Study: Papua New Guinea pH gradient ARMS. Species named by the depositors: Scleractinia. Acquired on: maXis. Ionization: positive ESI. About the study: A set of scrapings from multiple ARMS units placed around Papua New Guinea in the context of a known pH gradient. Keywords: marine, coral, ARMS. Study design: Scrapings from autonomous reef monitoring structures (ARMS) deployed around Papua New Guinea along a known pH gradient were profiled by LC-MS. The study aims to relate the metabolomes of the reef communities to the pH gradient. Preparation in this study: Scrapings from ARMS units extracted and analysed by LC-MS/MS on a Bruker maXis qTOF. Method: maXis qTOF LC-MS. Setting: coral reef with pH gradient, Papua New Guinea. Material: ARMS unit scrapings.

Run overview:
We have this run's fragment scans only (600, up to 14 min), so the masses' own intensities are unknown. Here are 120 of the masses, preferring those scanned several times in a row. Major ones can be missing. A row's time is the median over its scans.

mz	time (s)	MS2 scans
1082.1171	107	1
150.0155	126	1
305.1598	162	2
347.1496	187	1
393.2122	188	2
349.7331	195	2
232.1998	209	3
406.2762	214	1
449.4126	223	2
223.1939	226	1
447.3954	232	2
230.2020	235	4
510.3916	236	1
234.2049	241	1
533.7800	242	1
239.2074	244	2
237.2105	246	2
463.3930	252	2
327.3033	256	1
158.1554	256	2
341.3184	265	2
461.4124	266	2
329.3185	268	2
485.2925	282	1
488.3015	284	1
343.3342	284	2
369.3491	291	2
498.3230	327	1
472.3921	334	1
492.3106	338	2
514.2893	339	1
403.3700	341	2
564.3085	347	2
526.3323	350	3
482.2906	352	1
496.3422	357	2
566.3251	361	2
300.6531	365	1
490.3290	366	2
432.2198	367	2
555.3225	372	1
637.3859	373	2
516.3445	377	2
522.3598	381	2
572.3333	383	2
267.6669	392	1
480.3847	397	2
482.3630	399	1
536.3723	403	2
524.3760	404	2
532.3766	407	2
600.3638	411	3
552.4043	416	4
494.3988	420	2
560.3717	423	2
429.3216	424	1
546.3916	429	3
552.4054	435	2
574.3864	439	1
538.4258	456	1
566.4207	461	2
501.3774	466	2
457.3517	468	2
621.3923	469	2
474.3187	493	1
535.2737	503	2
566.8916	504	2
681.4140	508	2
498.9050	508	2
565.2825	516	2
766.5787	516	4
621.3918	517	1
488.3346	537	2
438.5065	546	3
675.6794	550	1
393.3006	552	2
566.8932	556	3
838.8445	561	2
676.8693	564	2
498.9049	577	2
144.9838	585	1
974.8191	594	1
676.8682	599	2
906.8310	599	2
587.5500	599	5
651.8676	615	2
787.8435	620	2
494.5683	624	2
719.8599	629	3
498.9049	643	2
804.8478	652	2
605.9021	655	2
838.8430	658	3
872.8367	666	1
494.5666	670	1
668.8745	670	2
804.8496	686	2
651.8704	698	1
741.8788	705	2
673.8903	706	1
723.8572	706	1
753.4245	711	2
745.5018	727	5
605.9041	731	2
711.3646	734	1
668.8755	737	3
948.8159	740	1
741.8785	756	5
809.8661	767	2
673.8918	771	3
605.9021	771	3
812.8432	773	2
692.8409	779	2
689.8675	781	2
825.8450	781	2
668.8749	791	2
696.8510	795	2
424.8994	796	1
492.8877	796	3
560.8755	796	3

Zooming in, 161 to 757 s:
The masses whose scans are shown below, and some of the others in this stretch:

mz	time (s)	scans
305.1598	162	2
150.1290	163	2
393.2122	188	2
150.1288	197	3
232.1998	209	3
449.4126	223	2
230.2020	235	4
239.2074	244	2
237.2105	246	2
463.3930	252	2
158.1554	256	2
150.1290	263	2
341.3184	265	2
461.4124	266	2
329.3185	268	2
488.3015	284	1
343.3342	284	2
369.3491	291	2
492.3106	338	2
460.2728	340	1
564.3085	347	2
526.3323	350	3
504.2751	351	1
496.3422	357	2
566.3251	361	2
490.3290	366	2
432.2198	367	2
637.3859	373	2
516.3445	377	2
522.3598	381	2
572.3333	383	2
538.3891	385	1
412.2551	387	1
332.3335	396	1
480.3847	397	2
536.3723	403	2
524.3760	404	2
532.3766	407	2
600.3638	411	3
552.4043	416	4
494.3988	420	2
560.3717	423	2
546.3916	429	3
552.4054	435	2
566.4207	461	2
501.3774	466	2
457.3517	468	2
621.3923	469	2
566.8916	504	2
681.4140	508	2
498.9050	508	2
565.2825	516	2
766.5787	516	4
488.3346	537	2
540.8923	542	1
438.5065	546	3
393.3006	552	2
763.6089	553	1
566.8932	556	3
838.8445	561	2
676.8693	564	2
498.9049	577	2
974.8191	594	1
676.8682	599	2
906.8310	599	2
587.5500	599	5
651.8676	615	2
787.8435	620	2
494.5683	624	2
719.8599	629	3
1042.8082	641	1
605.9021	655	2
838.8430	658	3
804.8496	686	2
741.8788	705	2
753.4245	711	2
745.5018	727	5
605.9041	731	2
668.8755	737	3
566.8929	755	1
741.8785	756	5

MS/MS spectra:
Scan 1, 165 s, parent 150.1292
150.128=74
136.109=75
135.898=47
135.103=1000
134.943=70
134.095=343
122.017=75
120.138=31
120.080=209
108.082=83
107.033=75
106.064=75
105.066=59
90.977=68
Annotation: Tentative composition C10H16N+. A better scan would help confirm this.
Peak assignments: 106.064 C7H8N+ loss of C3H8; 120.080 C8H10N+ loss of C2H6; 134.095 C9H12N+ loss of CH4; 150.128 C10H16N+ precursor

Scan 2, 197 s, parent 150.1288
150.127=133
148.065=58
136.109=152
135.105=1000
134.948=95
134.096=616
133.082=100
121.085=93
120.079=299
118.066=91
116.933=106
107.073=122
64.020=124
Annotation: The ion is C10H16N+. Class: Pyridines and derivatives. A better scan would help confirm this.
Peak assignments: 120.079 C8H10N+ loss of C2H6; 134.096 C9H12N+ loss of CH4; 150.127 C10H16N+ precursor

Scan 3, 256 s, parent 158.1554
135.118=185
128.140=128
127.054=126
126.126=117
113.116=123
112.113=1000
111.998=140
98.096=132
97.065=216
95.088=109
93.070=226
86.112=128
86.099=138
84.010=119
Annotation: Tentative composition C9H20NO+. A better scan would help confirm this. Some main peaks are unassigned, so the spectrum may be mixed.

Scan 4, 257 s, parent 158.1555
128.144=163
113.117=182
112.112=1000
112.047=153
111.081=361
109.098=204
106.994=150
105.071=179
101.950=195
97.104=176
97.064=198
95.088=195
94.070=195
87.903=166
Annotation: Tentative composition C9H20NO+. A better scan would help confirm this. Some main peaks are unassigned, so the spectrum may be mixed.

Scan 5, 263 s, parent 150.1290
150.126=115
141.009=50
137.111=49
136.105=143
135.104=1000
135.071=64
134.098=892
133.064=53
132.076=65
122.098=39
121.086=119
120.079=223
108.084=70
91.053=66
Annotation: Tentative composition C10H16N+. A better scan would help confirm this.
Peak assignments: 91.053 C7H7+ loss of C3H9N; 120.079 C8H10N+ loss of C2H6; 134.098 C9H12N+ loss of CH4; 150.126 C10H16N+ precursor

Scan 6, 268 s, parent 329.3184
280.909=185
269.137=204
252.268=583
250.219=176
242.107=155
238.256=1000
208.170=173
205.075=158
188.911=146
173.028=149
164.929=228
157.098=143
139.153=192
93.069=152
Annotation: Tentative composition C19H41N2O2+. A better scan would help confirm this. Some main peaks are unassigned, so the spectrum may be mixed.

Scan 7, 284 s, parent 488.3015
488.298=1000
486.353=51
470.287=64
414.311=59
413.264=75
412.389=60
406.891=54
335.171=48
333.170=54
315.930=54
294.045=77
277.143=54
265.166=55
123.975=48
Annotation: Tentative composition C26H43NNaO6+. A better scan would help confirm this.

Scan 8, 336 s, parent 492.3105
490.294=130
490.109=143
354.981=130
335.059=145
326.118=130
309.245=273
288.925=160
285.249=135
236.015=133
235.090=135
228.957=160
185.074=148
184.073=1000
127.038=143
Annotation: A weak lead: LPC 16:2, C24H46NO7P, [M+H]+.

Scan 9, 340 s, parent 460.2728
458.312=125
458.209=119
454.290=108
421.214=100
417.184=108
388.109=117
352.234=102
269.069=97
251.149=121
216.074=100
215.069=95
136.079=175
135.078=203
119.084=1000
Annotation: Tentative composition C26H38NO6+. A better scan would help confirm this.
Peak assignments: 119.084 C9H11+; 135.078 C9H11O+; 215.069 C13H11O3+; 251.149 C11H23O6+

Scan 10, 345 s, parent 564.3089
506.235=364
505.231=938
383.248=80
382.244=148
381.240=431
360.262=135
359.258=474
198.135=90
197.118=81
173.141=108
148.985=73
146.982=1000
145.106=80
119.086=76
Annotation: Likely the lipid LPC 20:5 (C28H48NO7P, [M+Na]+).
Peak assignments: 119.086 C9H11+; 197.118 C11H17O3+; 505.231 C25H39NaO7P+ loss of C3H9N

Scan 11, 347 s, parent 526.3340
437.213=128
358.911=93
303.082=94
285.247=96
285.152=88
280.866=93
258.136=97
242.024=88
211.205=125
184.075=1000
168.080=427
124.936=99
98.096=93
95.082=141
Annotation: Tentative composition C28H49NO6P+. A better scan would help confirm this.
Peak assignments: 98.096 C6H12N+; 184.075 C12H10NO+; 211.205 C14H27O+

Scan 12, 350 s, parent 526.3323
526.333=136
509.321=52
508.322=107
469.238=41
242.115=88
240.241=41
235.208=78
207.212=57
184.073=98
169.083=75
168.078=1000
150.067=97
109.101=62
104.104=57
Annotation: Tentative composition C28H49NO6P+.
Peak assignments: 109.101 C8H13+; 168.078 C5H15NO3P+; 207.212 C15H27+; 235.208 C16H27O+; 508.322 C28H47NO5P+ loss of H2O; 526.333 C28H49NO6P+ precursor

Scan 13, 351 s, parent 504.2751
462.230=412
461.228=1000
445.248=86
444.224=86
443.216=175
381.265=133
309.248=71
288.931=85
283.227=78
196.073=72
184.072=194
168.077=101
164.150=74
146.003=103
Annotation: Tentative composition C22H44NNaO8P+. A better scan would help confirm this.
Peak assignments: 283.227 C17H31O3+; 443.216 C20H37NaO7P+ loss of C2H7NO; 461.228 C20H39NaO8P+ loss of C2H5N

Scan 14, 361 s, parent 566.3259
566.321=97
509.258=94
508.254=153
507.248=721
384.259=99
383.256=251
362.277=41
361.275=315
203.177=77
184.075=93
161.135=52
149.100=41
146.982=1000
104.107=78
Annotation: C28H50NNaO7P+; most likely C28H50NO7P as [M+Na]+. No structure assigned. Class: Glycerophospholipids.
Peak assignments: 104.107 C5H14NO+; 361.275 C23H37O3+; 507.248 C25H41NaO7P+ loss of C3H9N; 509.258 C25H43NaO7P+ loss of C3H7N; 566.321 C28H50NNaO7P+ precursor

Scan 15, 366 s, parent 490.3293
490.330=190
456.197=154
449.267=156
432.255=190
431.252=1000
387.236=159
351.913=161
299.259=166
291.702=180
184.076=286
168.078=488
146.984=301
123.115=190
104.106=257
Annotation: Tentative composition C23H50NNaO6P+. A better scan would help confirm this.

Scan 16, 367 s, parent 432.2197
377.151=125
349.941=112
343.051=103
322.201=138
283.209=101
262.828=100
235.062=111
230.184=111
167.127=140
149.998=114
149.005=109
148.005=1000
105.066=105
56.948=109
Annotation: Likely the lipid FA 20:5 amide of taurine (C22H35NO4S, [M+Na]+). Another ion of the same compound would help confirm this.
Peak assignments: 149.005 C8H5OS+; 149.998 C5H5NNaOS+; 283.209 C17H31OS+ loss of C5H4NNaO3

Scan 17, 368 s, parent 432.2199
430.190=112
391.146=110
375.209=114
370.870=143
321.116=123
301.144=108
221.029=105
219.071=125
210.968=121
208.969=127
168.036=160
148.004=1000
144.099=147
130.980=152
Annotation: Likely the lipid FA 20:5 amide of taurine (C22H35NO4S, [M+Na]+). Another ion of the same compound would help confirm this.
Peak assignments: 130.980 C4H3O3S+

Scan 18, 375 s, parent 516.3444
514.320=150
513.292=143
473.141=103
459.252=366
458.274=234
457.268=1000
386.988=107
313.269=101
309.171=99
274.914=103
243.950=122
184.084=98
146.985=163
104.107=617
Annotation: Tentative composition C25H52NNaO6P+.
Peak assignments: 104.107 C5H14NO+; 146.985 C4H4O4P+; 313.269 C19H37O3+; 457.268 C22H43NaO6P+ loss of C3H9N

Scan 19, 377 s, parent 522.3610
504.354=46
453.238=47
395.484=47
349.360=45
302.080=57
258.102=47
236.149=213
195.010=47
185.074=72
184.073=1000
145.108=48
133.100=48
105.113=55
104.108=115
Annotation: Tentative composition C26H53NO7P+. A better scan would help confirm this.
Peak assignments: 104.108 C5H14NO+; 133.100 C10H13+

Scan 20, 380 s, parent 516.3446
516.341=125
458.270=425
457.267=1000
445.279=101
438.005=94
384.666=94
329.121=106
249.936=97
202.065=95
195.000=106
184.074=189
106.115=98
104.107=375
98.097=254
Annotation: A weak lead: LPC O-17:1, C25H52NO6P, [M+Na]+. A better scan would help confirm this.
Peak assignments: 98.097 C6H12N+; 104.107 C5H14NO+; 457.267 C22H43NaO6P+ loss of C3H9N; 516.341 C25H52NNaO6P+ precursor

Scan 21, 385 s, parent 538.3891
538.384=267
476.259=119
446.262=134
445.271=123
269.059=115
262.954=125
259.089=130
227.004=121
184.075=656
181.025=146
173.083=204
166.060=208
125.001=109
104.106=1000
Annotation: A weak lead: LPC 19:0, C27H56NO7P, [M+H]+.
Peak assignments: 104.106 C5H14NO+; 125.001 C2H6O4P+; 181.025 C5H10O5P+; 184.075 C12H10NO+; 538.384 C27H57NO7P+ precursor

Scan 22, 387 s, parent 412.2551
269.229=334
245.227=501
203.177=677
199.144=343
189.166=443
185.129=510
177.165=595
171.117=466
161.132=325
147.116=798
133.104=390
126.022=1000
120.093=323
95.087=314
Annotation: Tentative composition C22H38NO4S+.
Peak assignments: 95.087 C7H11+; 126.022 C2H8NO3S+; 133.104 C7H17S+; 147.116 C11H15+; 161.132 C12H17+; 171.117 C13H15+; 177.165 C13H21+; 189.166 C11H25S+; 203.177 C15H23+; 269.229 C17H33S+ loss of C5H5NO4

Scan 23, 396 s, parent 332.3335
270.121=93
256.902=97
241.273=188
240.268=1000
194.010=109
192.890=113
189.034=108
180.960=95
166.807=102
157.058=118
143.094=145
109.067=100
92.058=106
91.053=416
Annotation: Tentatively Benzyl-dimethyl-tetradecylammonium, CCCCCCCCCCCCCC[N+](C)(C)Cc1ccccc1 or a related isomer (C23H42N, [M]+).
Peak assignments: 91.053 C7H7+; 240.268 C16H34N+ loss of C7H8

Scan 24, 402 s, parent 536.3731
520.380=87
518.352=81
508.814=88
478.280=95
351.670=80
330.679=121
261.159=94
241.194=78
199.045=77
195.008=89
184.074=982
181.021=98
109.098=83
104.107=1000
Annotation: Likely the lipid LPC 19:1 (C27H54NO7P, [M+H]+).
Peak assignments: 104.107 C5H14NO+; 241.194 C18H25+; 261.159 C13H26O3P+

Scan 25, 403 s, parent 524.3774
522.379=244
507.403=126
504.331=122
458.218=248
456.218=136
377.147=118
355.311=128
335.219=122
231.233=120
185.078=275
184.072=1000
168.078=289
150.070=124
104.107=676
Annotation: Tentative composition C26H55NO7P+. A better scan would help confirm this.
Peak assignments: 104.107 C5H14NO+; 168.078 C5H15NO3P+; 184.072 C5H15NO4P+; 231.233 C14H31O2+

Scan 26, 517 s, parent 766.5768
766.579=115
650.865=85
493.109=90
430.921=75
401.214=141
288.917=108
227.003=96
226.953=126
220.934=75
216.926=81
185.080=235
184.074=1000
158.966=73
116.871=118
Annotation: Tentative composition C44H81NO7P+.

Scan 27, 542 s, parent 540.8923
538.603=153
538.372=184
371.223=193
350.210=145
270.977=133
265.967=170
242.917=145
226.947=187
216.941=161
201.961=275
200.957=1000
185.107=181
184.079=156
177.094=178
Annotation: Reads as inorganic or metal-containing ion. A better scan would help confirm this.

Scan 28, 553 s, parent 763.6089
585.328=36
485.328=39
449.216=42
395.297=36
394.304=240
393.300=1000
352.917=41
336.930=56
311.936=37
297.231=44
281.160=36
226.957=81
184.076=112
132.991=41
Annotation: Tentative composition C44H84NaO8+. A better scan would help confirm this.

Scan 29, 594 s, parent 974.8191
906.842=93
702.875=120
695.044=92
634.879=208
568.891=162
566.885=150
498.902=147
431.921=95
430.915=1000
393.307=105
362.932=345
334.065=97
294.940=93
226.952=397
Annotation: Tentative composition C63H108NO6+. Some main peaks are unassigned, so the spectrum may be mixed.

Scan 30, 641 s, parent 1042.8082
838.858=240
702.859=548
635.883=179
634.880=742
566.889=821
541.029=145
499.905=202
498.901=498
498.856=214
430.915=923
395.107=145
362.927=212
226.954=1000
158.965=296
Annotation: Tentative composition C64H109NNaO8+. Another ion of the same compound would help confirm this. Some main peaks are unassigned, so the spectrum may be mixed.

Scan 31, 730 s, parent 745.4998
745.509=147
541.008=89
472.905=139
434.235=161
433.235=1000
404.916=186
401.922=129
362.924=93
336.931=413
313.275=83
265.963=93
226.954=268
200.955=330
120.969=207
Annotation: Tentative composition C38H75NaO10P+.
Peak assignments: 120.969 C2H2O4P+; 313.275 C19H37O3+

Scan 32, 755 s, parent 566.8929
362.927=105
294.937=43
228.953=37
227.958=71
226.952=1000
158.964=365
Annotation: Reads as salt cluster ion.

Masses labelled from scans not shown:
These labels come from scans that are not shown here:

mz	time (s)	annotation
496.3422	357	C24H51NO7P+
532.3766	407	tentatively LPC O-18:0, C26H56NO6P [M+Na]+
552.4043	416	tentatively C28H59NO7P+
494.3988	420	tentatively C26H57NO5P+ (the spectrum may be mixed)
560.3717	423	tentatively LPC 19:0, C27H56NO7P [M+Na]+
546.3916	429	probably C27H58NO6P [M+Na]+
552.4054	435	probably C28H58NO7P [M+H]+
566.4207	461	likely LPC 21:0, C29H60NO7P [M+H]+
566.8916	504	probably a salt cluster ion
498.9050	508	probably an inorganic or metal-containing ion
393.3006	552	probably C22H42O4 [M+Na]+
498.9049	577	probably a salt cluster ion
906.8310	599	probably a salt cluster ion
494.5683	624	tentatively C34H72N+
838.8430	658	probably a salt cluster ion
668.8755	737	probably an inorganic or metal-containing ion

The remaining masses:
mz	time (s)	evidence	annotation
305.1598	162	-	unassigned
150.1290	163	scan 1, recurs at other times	tentatively C10H16N+ (perhaps background, or a peak's tail)
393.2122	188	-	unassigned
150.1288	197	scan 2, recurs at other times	probably C10H16N+ (perhaps background, or a peak's tail)
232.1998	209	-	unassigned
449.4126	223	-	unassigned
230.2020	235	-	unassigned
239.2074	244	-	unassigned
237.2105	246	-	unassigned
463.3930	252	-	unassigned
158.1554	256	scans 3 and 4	tentatively C9H20NO+ (the spectrum may be mixed)
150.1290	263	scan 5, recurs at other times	tentatively C10H16N+ (perhaps background, or a peak's tail)
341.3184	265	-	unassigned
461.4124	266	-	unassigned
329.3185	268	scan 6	tentatively C19H41N2O2+ (the spectrum may be mixed)
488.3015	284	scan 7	tentatively C26H43NNaO6+
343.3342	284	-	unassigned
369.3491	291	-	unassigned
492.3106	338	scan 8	tentatively LPC 16:2, C24H46NO7P [M+H]+
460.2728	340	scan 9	tentatively C26H38NO6+
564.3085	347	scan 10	likely LPC 20:5, C28H48NO7P [M+Na]+
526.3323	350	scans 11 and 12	tentatively C28H49NO6P+
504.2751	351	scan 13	tentatively C22H44NNaO8P+
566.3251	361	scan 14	probably C28H50NO7P [M+Na]+
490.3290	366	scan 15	tentatively C23H50NNaO6P+
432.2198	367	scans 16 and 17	likely FA 20:5 amide of taurine, C22H35NO4S [M+Na]+
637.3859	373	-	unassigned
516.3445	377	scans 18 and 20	tentatively LPC O-17:1, C25H52NO6P [M+Na]+
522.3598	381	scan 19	tentatively C26H53NO7P+
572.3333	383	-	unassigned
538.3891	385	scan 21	tentatively LPC 19:0, C27H56NO7P [M+H]+
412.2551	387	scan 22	tentatively C22H38NO4S+
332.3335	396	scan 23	tentatively Benzyl-dimethyl-tetradecylammonium or an isomer, C23H42N [M]+, usually a lab contaminant
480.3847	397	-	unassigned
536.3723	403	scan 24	likely LPC 19:1, C27H54NO7P [M+H]+
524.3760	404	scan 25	tentatively C26H55NO7P+
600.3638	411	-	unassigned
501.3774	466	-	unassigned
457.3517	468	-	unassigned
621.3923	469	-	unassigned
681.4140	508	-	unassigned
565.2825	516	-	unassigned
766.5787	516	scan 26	tentatively C44H81NO7P+
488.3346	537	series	probably a PEG-type polymer or detergent, one of a series with steps of C2H4O
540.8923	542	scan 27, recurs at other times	probably an inorganic or metal-containing ion (perhaps background, or a peak's tail)
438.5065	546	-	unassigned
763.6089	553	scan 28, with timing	probably [2M+Na]+ of the molecule that gives 393.3006 (C22H42O4)
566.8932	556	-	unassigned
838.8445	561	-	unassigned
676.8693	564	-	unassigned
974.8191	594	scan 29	tentatively C63H108NO6+ (the spectrum may be mixed)
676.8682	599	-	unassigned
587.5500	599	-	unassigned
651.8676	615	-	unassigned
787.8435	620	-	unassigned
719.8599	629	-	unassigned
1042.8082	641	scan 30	tentatively C64H109NNaO8+ (the spectrum may be mixed)
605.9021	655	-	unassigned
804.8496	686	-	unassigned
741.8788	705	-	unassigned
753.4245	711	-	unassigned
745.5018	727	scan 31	tentatively C38H75NaO10P+
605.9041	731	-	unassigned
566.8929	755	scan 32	probably a salt cluster ion
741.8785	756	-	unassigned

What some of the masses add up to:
- At 552 s, 2 masses probably come from one molecule, C22H42O4: 393.3006 [M+Na]+ and 763.6089 [2M+Na]+.